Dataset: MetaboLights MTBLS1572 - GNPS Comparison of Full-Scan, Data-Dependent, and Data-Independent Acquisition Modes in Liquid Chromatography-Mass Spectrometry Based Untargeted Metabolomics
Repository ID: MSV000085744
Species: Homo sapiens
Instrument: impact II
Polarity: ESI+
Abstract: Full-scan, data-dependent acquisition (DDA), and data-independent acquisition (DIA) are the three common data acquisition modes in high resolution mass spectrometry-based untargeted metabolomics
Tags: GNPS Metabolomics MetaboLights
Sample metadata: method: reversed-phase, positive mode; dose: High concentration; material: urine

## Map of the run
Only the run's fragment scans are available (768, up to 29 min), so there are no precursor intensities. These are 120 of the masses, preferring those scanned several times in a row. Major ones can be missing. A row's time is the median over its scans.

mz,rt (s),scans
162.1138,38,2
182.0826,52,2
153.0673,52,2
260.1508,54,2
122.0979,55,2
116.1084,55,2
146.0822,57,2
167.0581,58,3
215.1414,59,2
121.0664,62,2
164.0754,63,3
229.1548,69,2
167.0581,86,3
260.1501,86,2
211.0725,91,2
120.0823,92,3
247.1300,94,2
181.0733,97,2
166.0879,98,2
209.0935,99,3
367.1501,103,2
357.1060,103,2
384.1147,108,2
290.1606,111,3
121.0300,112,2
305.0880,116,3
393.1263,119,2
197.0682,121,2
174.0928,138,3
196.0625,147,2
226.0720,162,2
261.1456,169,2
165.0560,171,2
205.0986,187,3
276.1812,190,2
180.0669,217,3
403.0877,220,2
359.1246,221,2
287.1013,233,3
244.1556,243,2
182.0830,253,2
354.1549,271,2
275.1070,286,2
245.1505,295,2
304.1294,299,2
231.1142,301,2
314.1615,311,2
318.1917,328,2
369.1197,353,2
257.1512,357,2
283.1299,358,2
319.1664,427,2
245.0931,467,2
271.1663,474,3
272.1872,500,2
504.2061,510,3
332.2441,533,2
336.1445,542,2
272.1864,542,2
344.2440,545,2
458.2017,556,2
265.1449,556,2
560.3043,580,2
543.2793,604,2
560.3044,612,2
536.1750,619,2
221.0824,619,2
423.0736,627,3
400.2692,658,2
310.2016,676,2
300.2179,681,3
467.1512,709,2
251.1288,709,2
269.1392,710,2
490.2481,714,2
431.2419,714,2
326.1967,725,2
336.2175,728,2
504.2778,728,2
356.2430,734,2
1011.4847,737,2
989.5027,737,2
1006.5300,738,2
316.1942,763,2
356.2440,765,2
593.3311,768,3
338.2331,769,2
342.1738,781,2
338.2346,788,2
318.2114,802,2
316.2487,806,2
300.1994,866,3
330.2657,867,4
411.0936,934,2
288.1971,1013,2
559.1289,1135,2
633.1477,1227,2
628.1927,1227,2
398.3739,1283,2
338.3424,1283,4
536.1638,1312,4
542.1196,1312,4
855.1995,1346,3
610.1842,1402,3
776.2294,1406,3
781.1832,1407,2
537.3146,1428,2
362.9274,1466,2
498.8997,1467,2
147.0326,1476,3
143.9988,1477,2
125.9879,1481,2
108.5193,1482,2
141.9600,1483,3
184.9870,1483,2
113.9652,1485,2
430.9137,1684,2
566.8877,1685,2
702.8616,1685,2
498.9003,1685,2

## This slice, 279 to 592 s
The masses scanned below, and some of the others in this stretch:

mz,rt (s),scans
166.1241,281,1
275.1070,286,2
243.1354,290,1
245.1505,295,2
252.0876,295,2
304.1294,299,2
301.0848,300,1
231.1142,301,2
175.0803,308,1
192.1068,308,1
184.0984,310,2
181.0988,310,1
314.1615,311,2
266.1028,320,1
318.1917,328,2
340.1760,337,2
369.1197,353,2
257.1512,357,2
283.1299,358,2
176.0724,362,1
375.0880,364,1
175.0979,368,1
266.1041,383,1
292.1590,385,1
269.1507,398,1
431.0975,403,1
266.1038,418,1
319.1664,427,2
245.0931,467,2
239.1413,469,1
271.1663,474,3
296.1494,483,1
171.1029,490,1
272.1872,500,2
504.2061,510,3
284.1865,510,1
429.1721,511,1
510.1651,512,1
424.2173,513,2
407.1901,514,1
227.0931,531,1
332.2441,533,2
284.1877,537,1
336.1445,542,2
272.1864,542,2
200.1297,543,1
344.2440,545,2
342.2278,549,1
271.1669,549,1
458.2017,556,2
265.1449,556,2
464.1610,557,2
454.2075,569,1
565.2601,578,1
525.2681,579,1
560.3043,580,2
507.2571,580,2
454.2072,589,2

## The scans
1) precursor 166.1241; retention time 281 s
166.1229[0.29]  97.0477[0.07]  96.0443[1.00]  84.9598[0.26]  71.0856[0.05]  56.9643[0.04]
Tentative composition C10H16NO+. The call may need more than this one scan. (p = 0.70).
Peak assignments: m/z 71.0856 C5H11+ | m/z 96.0443 C5H6NO+ | m/z 166.1229 C10H16NO+ precursor

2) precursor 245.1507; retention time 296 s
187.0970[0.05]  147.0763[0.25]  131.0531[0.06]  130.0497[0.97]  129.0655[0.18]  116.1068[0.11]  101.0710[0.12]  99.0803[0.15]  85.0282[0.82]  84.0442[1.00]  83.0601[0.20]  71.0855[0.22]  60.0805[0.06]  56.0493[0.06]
Likely hexanoylglutamine, CCCCCC(=O)NC(CCC(N)=O)C(=O)O (C11H20N2O4, [M+H]+). (p = 0.74).
Possible structures for C11H20N2O4 [M+H]+ (probability): hexanoylglutamine, CCCCCC(=O)NC(CCC(N)=O)C(=O)O 0.74 | not listed 0.26
Peak assignments: m/z 56.0493 C3H6N+ | m/z 60.0805 C3H10N+ | m/z 71.0855 C5H11+ | m/z 83.0601 C4H7N2+ | m/z 84.0442 C4H6NO+ | m/z 85.0282 C4H5O2+ | m/z 99.0803 C6H11O+ | m/z 101.0710 C4H9N2O+ | m/z 116.1068 C6H14NO+ | m/z 129.0655 C5H9N2O2+ | m/z 130.0497 C5H8NO3+ | m/z 147.0763 C5H11N2O3+ | m/z 187.0970 C9H15O4+

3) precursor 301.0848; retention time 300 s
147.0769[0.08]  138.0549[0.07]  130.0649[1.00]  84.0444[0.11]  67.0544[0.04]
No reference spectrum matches. Ranked ion formulas (unconfirmed): C12H17N2O5S+, score 0.09. Small ions: 84.0444 C4H6NO+.

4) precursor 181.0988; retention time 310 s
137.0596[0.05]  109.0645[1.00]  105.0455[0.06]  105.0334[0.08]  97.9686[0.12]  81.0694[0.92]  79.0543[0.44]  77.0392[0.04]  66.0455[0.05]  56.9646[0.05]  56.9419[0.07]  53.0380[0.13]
Tentative composition C9H13N2O2+. (p = 0.87).
Peak assignments: m/z 53.0380 C4H5+ | m/z 77.0392 C6H5+ | m/z 79.0543 C6H7+ | m/z 81.0694 C6H9+ | m/z 105.0334 C7H5O+ | m/z 105.0455 C6H5N2+ | m/z 109.0645 C7H9O+ | m/z 137.0596 C8H9O2+

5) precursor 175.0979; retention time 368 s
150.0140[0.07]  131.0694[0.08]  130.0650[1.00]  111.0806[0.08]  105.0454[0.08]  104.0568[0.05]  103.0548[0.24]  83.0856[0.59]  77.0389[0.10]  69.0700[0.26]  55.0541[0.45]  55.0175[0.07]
Ion C8H15O4+, likely [M+H]+ of C8H14O4; structure open. (p = 0.85).
Possible structures for C8H14O4 [M+H]+ (probability): Suberic acid, O=C(O)CCCCCCC(=O)O 0.13 | 2-Propylglutaric acid, CCCC(CCC(=O)O)C(=O)O 0.04 | not listed 0.83
Peak assignments: m/z 55.0175 C3H3O+ | m/z 55.0541 C4H7+ | m/z 69.0700 C5H9+ | m/z 77.0389 C6H5+ | m/z 83.0856 C6H11+ | m/z 103.0548 C8H7+ | m/z 111.0806 C7H11O+

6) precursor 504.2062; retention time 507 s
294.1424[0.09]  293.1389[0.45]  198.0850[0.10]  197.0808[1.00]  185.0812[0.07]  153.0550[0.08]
Ion C22H34NO12+, likely [M+NH4]+ of C22H30O12; structure open. (p = 0.95).
Peak assignments: m/z 153.0550 C8H9O3+ | m/z 185.0812 C9H13O4+ | m/z 197.0808 C10H13O4+ | m/z 293.1389 C16H21O5+

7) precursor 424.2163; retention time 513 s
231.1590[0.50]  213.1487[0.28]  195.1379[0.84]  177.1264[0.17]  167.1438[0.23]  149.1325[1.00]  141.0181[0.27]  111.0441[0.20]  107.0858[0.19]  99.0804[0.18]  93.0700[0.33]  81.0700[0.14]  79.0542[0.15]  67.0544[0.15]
Ion C18H34NO10+, likely [M+NH4]+ of C18H30O10; structure open. (p = 0.99).
Peak assignments: m/z 67.0544 C5H7+ | m/z 79.0542 C6H7+ | m/z 81.0700 C6H9+ | m/z 93.0700 C7H9+ | m/z 99.0804 C6H11O+ | m/z 107.0858 C8H11+ | m/z 111.0441 C6H7O2+ | m/z 141.0181 C6H5O4+ | m/z 149.1325 C11H17+ | m/z 167.1438 C11H19O+ | m/z 177.1264 C12H17O+ | m/z 195.1379 C12H19O2+ | m/z 213.1487 C12H21O3+ | m/z 231.1590 C12H23O4+

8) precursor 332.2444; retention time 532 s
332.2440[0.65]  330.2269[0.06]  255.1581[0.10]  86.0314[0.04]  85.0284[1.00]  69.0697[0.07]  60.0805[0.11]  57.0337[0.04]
[M+H]+ of CAR 10:0;O, C17H33NO5 (rule-based lipid annotation). Only the carbons, unsaturation and extra oxygens of the chain are known.
Peak assignments: m/z 57.0337 C3H5O+ | m/z 60.0805 C3H10N+ | m/z 69.0697 C5H9+ | m/z 85.0284 C4H5O2+ | m/z 255.1581 C14H23O4+ | m/z 332.2440 C17H34NO5+ precursor

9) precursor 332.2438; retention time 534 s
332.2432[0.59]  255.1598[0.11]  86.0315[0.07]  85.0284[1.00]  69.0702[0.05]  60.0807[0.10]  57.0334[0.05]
[M+H]+ of CAR 10:0;O, C17H33NO5 (rule-based lipid annotation).
Peak assignments: m/z 57.0334 C3H5O+ | m/z 60.0807 C3H10N+ | m/z 69.0702 C5H9+ | m/z 85.0284 C4H5O2+ | m/z 255.1598 C14H23O4+ | m/z 332.2432 C17H34NO5+ precursor

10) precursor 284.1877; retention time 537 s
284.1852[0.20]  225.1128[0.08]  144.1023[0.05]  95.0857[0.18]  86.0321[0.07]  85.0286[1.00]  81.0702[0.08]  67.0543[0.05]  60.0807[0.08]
Fragments are those of a acylcarnitine. Mass fits CAR 8:2, C15H25NO4, as [M+H]+.
Peak assignments: m/z 60.0807 C3H10N+ | m/z 67.0543 C5H7+ | m/z 81.0702 C6H9+ | m/z 85.0286 C4H5O2+ | m/z 95.0857 C7H11+ | m/z 144.1023 C7H14NO2+ | m/z 225.1128 C12H17O4+ | m/z 284.1852 C15H26NO4+ precursor

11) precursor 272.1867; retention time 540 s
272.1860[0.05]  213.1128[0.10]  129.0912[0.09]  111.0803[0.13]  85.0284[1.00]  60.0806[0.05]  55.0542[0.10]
Fragments are those of a acylcarnitine. Mass fits CAR 7:1, C14H25NO4, as [M+H]+.
Peak assignments: m/z 55.0542 C4H7+ | m/z 60.0806 C3H10N+ | m/z 85.0284 C4H5O2+ | m/z 111.0803 C7H11O+ | m/z 129.0912 C7H13O2+ | m/z 213.1128 C11H17O4+ | m/z 272.1860 C14H26NO4+ precursor

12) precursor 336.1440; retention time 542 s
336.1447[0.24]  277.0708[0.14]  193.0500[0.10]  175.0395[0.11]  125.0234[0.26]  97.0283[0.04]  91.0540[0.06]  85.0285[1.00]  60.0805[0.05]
Composition C17H22NO6+; not identified further. (p = 0.94).
Peak assignments: m/z 60.0805 C3H10N+ | m/z 85.0285 C4H5O2+ | m/z 91.0540 C7H7+ | m/z 97.0283 C5H5O2+ | m/z 125.0234 C6H5O3+ | m/z 175.0395 C10H7O3+ | m/z 193.0500 C10H9O4+ | m/z 277.0708 C14H13O6+ | m/z 336.1447 C17H22NO6+ precursor

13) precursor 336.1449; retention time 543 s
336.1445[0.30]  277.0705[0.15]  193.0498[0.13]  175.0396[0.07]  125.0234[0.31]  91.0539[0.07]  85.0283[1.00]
Composition C17H22NO6+; not identified further. (p = 0.94).
Peak assignments: m/z 85.0283 C4H5O2+ | m/z 91.0539 C7H7+ | m/z 125.0234 C6H5O3+ | m/z 175.0396 C10H7O3+ | m/z 193.0498 C10H9O4+ | m/z 277.0705 C14H13O6+ | m/z 336.1445 C17H22NO6+ precursor

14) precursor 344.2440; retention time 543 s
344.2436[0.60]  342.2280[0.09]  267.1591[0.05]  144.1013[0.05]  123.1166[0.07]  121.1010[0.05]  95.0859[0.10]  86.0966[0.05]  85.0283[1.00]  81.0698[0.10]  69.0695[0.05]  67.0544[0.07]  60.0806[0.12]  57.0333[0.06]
CAR 11:1;O, C18H33NO5, [M+H]+; acylcarnitine by its class-specific fragments.
Peak assignments: m/z 57.0333 C3H5O+ | m/z 60.0806 C3H10N+ | m/z 67.0544 C5H7+ | m/z 69.0695 C5H9+ | m/z 81.0698 C6H9+ | m/z 85.0283 C4H5O2+ | m/z 86.0966 C5H12N+ | m/z 95.0859 C7H11+ | m/z 121.1010 C9H13+ | m/z 123.1166 C9H15+ | m/z 144.1013 C7H14NO2+ | m/z 267.1591 C15H23O4+ | m/z 344.2436 C18H34NO5+ precursor

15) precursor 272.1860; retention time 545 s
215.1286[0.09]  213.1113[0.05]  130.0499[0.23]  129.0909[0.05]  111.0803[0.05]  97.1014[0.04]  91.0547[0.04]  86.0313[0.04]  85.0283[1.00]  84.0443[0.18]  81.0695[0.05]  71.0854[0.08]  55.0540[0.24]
Tentatively the lipid CAR 7:1 (C14H25NO4, [M+H]+). (p = 0.53).
Peak assignments: m/z 55.0540 C4H7+ | m/z 71.0854 C5H11+ | m/z 81.0695 C6H9+ | m/z 84.0443 C4H6NO+ | m/z 85.0283 C4H5O2+ | m/z 91.0547 C7H7+ | m/z 97.1014 C7H13+ | m/z 111.0803 C7H11O+ | m/z 129.0909 C7H13O2+ | m/z 130.0499 C5H8NO3+ | m/z 213.1113 C11H17O4+ | m/z 215.1286 C11H19O4+

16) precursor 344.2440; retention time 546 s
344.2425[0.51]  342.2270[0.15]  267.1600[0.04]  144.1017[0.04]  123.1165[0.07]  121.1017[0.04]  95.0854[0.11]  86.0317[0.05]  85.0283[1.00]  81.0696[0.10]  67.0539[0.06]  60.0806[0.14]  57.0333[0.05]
Fragments are those of a acylcarnitine. Mass fits CAR 11:1;O, C18H33NO5, as [M+H]+. Only the carbons, unsaturation and extra oxygens of the chain are known.
Peak assignments: m/z 57.0333 C3H5O+ | m/z 60.0806 C3H10N+ | m/z 67.0539 C5H7+ | m/z 81.0696 C6H9+ | m/z 85.0283 C4H5O2+ | m/z 95.0854 C7H11+ | m/z 121.1017 C9H13+ | m/z 123.1165 C9H15+ | m/z 144.1017 C7H14NO2+ | m/z 267.1600 C15H23O4+ | m/z 344.2425 C18H34NO5+ precursor

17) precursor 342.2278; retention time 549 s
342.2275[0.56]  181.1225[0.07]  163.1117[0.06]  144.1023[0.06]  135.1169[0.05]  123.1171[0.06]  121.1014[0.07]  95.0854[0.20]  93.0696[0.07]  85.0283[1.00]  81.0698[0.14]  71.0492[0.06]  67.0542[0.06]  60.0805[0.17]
[M+H]+ of CAR 11:2;O, C18H31NO5 (rule-based lipid annotation). Only the carbons, unsaturation and extra oxygens of the chain are known.
Peak assignments: m/z 60.0805 C3H10N+ | m/z 67.0542 C5H7+ | m/z 71.0492 C4H7O+ | m/z 81.0698 C6H9+ | m/z 85.0283 C4H5O2+ | m/z 93.0696 C7H9+ | m/z 95.0854 C7H11+ | m/z 121.1014 C9H13+ | m/z 123.1171 C9H15+ | m/z 135.1169 C10H15+ | m/z 144.1023 C7H14NO2+ | m/z 163.1117 C11H15O+ | m/z 181.1225 C11H17O2+ | m/z 342.2275 C18H32NO5+ precursor

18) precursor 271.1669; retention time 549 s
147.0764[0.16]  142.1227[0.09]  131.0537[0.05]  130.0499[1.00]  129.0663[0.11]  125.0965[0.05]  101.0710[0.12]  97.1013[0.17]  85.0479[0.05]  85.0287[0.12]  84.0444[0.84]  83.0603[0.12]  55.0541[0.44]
Ion C13H23N2O4+, likely [M+H]+ of C13H22N2O4; structure open. (p = 0.92).
Peak assignments: m/z 55.0541 C4H7+ | m/z 83.0603 C4H7N2+ | m/z 84.0444 C4H6NO+ | m/z 85.0287 C4H5O2+ | m/z 97.1013 C7H13+ | m/z 101.0710 C4H9N2O+ | m/z 125.0965 C8H13O+ | m/z 129.0663 C5H9N2O2+ | m/z 130.0499 C5H8NO3+ | m/z 142.1227 C8H16NO+ | m/z 147.0764 C5H11N2O3+

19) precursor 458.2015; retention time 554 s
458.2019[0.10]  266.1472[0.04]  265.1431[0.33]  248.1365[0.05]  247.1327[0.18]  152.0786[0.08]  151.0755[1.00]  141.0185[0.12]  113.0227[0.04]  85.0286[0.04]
Ion C21H32NO10+, likely [M+NH4]+ of C21H28O10; structure open. (p = 1.00).
Possible structures for C21H28O10 [M+NH4]+ (probability): gamma-CEHC glucuronide, Cc1c(OC2OC(C(=O)O)C(O)C(O)C2O)cc2c(c1C)OC(C)(CCC(=O)O)CC2 0.39 | not listed 0.61
Peak assignments: m/z 85.0286 C4H5O2+ | m/z 113.0227 C5H5O3+ | m/z 141.0185 C6H5O4+ | m/z 151.0755 C9H11O2+ | m/z 247.1327 C15H19O3+ | m/z 265.1431 C15H21O4+ | m/z 458.2019 C21H32NO10+ precursor

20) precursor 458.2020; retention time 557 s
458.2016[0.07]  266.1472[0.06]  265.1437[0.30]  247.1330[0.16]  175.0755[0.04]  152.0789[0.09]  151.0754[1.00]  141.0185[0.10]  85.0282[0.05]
Ion C21H32NO10+, likely [M+NH4]+ of C21H28O10; structure open. (p = 0.99).
Possible structures for C21H28O10 [M+NH4]+ (probability): gamma-CEHC glucuronide, Cc1c(OC2OC(C(=O)O)C(O)C(O)C2O)cc2c(c1C)OC(C)(CCC(=O)O)CC2 0.39 | not listed 0.61
Peak assignments: m/z 85.0282 C4H5O2+ | m/z 141.0185 C6H5O4+ | m/z 151.0754 C9H11O2+ | m/z 175.0755 C11H11O2+ | m/z 247.1330 C15H19O3+ | m/z 265.1437 C15H21O4+ | m/z 458.2016 C21H32NO10+ precursor

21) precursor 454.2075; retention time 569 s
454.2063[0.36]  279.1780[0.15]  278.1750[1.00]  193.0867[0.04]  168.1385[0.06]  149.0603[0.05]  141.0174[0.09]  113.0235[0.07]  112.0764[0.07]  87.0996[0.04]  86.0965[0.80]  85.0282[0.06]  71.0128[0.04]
Ion C22H32NO9+, likely [M+H]+ of C22H31NO9; structure open. (p = 0.97).
Possible structures for C22H31NO9 [M+H]+ (probability): O=C(O)C1OC(Oc2cc(CCCCC(=O)N3CCCCC3)ccc2O)C(O)C(O)C1O (in silico) 0.12 | O=C(O)C1OC(Oc2ccc(CCCCC(=O)N3CCCCC3)cc2O)C(O)C(O)C1O (in silico) 0.10 | not listed 0.78
Peak assignments: m/z 71.0128 C3H3O2+ | m/z 85.0282 C4H5O2+ | m/z 86.0965 C5H12N+ | m/z 112.0764 C6H10NO+ | m/z 113.0235 C5H5O3+ | m/z 141.0174 C6H5O4+ | m/z 149.0603 C9H9O2+ | m/z 168.1385 C10H18NO+ | m/z 193.0867 C11H13O3+ | m/z 278.1750 C16H24NO3+ | m/z 454.2063 C22H32NO9+ precursor

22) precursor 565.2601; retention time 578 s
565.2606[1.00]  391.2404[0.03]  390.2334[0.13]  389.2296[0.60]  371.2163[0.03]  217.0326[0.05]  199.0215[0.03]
Ion C27H42NaO11+, likely [M+Na]+ of C27H42O11; structure open. (p = 0.98). Class: Steroids and steroid derivatives.
Possible structures for C27H42O11 [M+Na]+ (probability): Cortolone-3-glucuronide, CC12CC(OC3OC(C(=O)O)C(O)C(O)C3O)CCC1CCC1C2C(=O)CC2(C)C1CCC2(O)C(O)CO 0.21 | CC12CCC(O)CC1CCC1C2C(O)CC2(C)C1CCC2(O)C(=O)COC1OC(C(=O)O)C(O)C(O)C1O 0.11 | CC12CCC(OC3OC(C(=O)O)C(O)C(O)C3O)CC1CCC1C2C(O)CC2(C)C1CCC2(O)C(=O)CO 0.08 | CC12CC(=O)C(OC3OC(C(=O)O)C(O)C(O)C3O)CC1CCC1C2C(O)CC2(C)C1CCC2(O)CCO 0.05 | not listed 0.55
Peak assignments: m/z 199.0215 C6H8NaO6+ | m/z 371.2163 C21H32NaO4+ | m/z 389.2296 C21H34NaO5+ | m/z 565.2606 C27H42NaO11+ precursor

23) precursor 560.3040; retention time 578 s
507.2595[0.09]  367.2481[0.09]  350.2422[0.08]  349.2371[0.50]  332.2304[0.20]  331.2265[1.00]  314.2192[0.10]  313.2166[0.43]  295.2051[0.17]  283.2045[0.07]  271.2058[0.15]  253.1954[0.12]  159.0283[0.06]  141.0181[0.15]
Elutes with scan 22, and the two masses fit one molecule, C27H42O11, as [M+Na]+ there and [M+NH4]+ here. That would make the ion C27H46NO11+.
Possible structures for C27H42O11 [M+NH4]+ (probability): Cortolone-3-glucuronide, CC12CC(OC3OC(C(=O)O)C(O)C(O)C3O)CCC1CCC1C2C(=O)CC2(C)C1CCC2(O)C(O)CO 0.16 | CC12CCC(OC3OC(C(=O)O)C(O)C(O)C3O)CC1CCC1C2C(=O)CC2(C)C1CCC2(O)C(O)CO 0.09 | CC12CCC(O)CC1CCC1C2C(O)CC2(C)C1CCC2(O)C(=O)COC1OC(C(=O)O)C(O)C(O)C1O 0.08 | not listed 0.67
Peak assignments: m/z 141.0181 C6H5O4+ | m/z 159.0283 C6H7O5+ | m/z 253.1954 C19H25+ | m/z 271.2058 C19H27O+ | m/z 283.2045 C20H27O+ | m/z 295.2051 C21H27O+ | m/z 331.2265 C21H31O3+ | m/z 349.2371 C21H33O4+ | m/z 367.2481 C21H35O5+ | m/z 507.2595 C27H39O9+

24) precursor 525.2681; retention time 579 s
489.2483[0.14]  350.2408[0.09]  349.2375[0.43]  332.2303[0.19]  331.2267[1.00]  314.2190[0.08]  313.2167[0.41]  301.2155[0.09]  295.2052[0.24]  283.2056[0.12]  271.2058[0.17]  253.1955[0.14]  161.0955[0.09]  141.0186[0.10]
Ion C27H41O10+, likely [M+H]+ of C27H40O10; structure open. (p = 0.91).
Possible structures (probability): CC12CC(=O)C3C(CCC4CC(OC5OC(C(=O)O)C(O)C(O)C5O)CCC43C)C1CCC2C(=O)CO as [M+H]+ 0.17 | Cortolone-3-glucuronide, CC12CC(OC3OC(C(=O)O)C(O)C(O)C3O)CCC1CCC1C2C(=O)CC2(C)C1CCC2(O)C(O)CO as [M+H-H2O]+ 0.11 | CC12CC(=O)C3C(CCC4CC(O)CCC43C)C1CCC2C(=O)COC1OC(C(=O)O)C(O)C(O)C1O as [M+H]+ 0.10 | not listed 0.62
Peak assignments: m/z 141.0186 C6H5O4+ | m/z 161.0955 C11H13O+ | m/z 253.1955 C19H25+ | m/z 271.2058 C19H27O+ | m/z 283.2056 C20H27O+ | m/z 295.2052 C21H27O+ | m/z 301.2155 C20H29O2+ | m/z 313.2167 C21H29O2+ | m/z 331.2267 C21H31O3+ | m/z 349.2375 C21H33O4+ | m/z 489.2483 C27H37O8+

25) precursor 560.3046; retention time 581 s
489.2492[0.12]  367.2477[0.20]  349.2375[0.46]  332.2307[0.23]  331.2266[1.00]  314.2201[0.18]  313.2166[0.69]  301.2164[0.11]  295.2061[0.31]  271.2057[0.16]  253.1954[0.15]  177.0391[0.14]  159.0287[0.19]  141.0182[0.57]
Elutes with scan 22, and the two masses fit one molecule, C27H42O11, as [M+Na]+ there and [M+NH4]+ here. That would make the ion C27H46NO11+.
Possible structures for C27H42O11 [M+NH4]+ (probability): Cortolone-3-glucuronide, CC12CC(OC3OC(C(=O)O)C(O)C(O)C3O)CCC1CCC1C2C(=O)CC2(C)C1CCC2(O)C(O)CO 0.16 | CC12CCC(OC3OC(C(=O)O)C(O)C(O)C3O)CC1CCC1C2C(=O)CC2(C)C1CCC2(O)C(O)CO 0.09 | CC12CCC(O)CC1CCC1C2C(O)CC2(C)C1CCC2(O)C(=O)COC1OC(C(=O)O)C(O)C(O)C1O 0.08 | not listed 0.67
Peak assignments: m/z 141.0182 C6H5O4+ | m/z 159.0287 C6H7O5+ | m/z 177.0391 C6H9O6+ | m/z 253.1954 C19H25+ | m/z 271.2057 C19H27O+ | m/z 295.2061 C21H27O+ | m/z 301.2164 C20H29O2+ | m/z 331.2266 C21H31O3+ | m/z 349.2375 C21H33O4+ | m/z 367.2477 C21H35O5+ | m/z 489.2492 C27H37O8+

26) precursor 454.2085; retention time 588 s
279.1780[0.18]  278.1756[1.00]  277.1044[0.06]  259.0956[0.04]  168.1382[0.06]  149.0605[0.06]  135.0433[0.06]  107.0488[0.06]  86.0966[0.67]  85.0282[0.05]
Ion C22H32NO9+, likely [M+H]+ of C22H31NO9; structure open. (p = 0.96).
Possible structures for C22H31NO9 [M+H]+ (probability): O=C(O)C1OC(Oc2cc(CCCCC(=O)N3CCCCC3)ccc2O)C(O)C(O)C1O (in silico) 0.12 | O=C(O)C1OC(Oc2ccc(CCCCC(=O)N3CCCCC3)cc2O)C(O)C(O)C1O (in silico) 0.10 | not listed 0.78
Peak assignments: m/z 85.0282 C4H5O2+ | m/z 86.0966 C5H12N+ | m/z 107.0488 C7H7O+ | m/z 135.0433 C8H7O2+ | m/z 149.0605 C9H9O2+ | m/z 168.1382 C10H18NO+ | m/z 259.0956 C15H15O4+ | m/z 278.1756 C16H24NO3+

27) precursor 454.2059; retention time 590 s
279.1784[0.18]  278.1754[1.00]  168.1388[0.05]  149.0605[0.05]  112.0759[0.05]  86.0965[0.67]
Ion C22H32NO9+, likely [M+H]+ of C22H31NO9; structure open. (p = 0.99).
Possible structures for C22H31NO9 [M+H]+ (probability): O=C(O)C1OC(Oc2cc(CCCCC(=O)N3CCCCC3)ccc2O)C(O)C(O)C1O (in silico) 0.12 | O=C(O)C1OC(Oc2ccc(CCCCC(=O)N3CCCCC3)cc2O)C(O)C(O)C1O (in silico) 0.10 | not listed 0.78
Peak assignments: m/z 86.0965 C5H12N+ | m/z 112.0759 C6H10NO+ | m/z 149.0605 C9H9O2+ | m/z 168.1388 C10H18NO+ | m/z 278.1754 C16H24NO3+

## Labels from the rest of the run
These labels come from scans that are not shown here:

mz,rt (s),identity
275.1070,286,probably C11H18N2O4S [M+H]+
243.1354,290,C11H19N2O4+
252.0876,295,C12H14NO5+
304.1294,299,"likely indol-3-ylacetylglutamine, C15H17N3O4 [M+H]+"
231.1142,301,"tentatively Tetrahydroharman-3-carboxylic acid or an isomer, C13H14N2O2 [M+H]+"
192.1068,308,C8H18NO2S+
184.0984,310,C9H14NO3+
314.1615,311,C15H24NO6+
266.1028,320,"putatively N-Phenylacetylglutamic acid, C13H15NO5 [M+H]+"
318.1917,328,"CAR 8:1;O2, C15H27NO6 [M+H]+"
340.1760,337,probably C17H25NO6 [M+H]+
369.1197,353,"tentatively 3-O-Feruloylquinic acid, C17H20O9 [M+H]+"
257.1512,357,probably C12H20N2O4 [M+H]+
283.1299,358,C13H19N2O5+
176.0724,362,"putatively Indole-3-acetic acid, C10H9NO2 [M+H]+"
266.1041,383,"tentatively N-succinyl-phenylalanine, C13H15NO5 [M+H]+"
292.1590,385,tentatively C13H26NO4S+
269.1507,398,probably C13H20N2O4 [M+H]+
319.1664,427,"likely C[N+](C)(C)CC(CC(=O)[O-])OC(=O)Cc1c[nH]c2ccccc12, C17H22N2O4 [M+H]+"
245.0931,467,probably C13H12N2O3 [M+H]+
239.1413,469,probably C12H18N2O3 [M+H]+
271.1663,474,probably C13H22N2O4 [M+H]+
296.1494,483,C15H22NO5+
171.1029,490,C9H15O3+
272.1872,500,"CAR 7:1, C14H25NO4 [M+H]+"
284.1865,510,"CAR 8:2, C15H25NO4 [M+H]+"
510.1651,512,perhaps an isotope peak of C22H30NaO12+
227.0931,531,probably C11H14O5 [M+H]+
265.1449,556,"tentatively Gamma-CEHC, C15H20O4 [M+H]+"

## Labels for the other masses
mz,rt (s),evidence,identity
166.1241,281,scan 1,tentatively C10H16NO+
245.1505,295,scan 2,"likely hexanoylglutamine, C11H20N2O4 [M+H]+"
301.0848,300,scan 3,not assigned
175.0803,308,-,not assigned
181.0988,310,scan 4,tentatively C9H13N2O2+
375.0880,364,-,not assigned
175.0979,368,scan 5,probably C8H14O4 [M+H]+
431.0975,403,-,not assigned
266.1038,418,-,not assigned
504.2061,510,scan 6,probably C22H30O12 [M+NH4]+
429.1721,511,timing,probably [M+Na]+ of the molecule that gives 424.2173 (C18H30O10)
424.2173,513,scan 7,probably C18H30O10 [M+NH4]+
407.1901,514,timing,probably [M+H]+ of the molecule that gives 424.2173 (C18H30O10)
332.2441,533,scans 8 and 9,"CAR 10:0;O, C17H33NO5 [M+H]+"
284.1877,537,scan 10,"CAR 8:2, C15H25NO4 [M+H]+"
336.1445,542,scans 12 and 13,C17H22NO6+
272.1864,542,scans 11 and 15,"CAR 7:1, C14H25NO4 [M+H]+"
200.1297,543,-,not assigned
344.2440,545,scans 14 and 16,"CAR 11:1;O, C18H33NO5 [M+H]+"
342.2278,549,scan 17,"CAR 11:2;O, C18H31NO5 [M+H]+"
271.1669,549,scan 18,probably C13H22N2O4 [M+H]+
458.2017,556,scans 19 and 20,probably C21H28O10 [M+NH4]+
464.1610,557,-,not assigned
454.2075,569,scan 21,probably C22H31NO9 [M+H]+
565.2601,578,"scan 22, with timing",probably [M+Na]+ of the molecule that gives 560.3043 (C27H42O11)
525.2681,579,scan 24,probably C27H40O10 [M+H]+
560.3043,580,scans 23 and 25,probably C27H42O11 [M+NH4]+
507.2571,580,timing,probably [M+H-H2O]+ of the molecule that gives 525.2681 (C27H40O10)
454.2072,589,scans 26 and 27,probably C22H31NO9 [M+H]+

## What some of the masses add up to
- At 513 s, 3 masses probably come from one molecule, C18H30O10: 424.2173 [M+NH4]+, 407.1901 [M+H]+ and 429.1721 [M+Na]+.
- At 579 s, 2 masses probably come from one molecule, C27H40O10: 525.2681 [M+H]+ and 507.2571 [M+H-H2O]+.
- At 580 s, 2 masses probably come from one molecule, C27H42O11: 560.3043 [M+NH4]+ and 565.2601 [M+Na]+.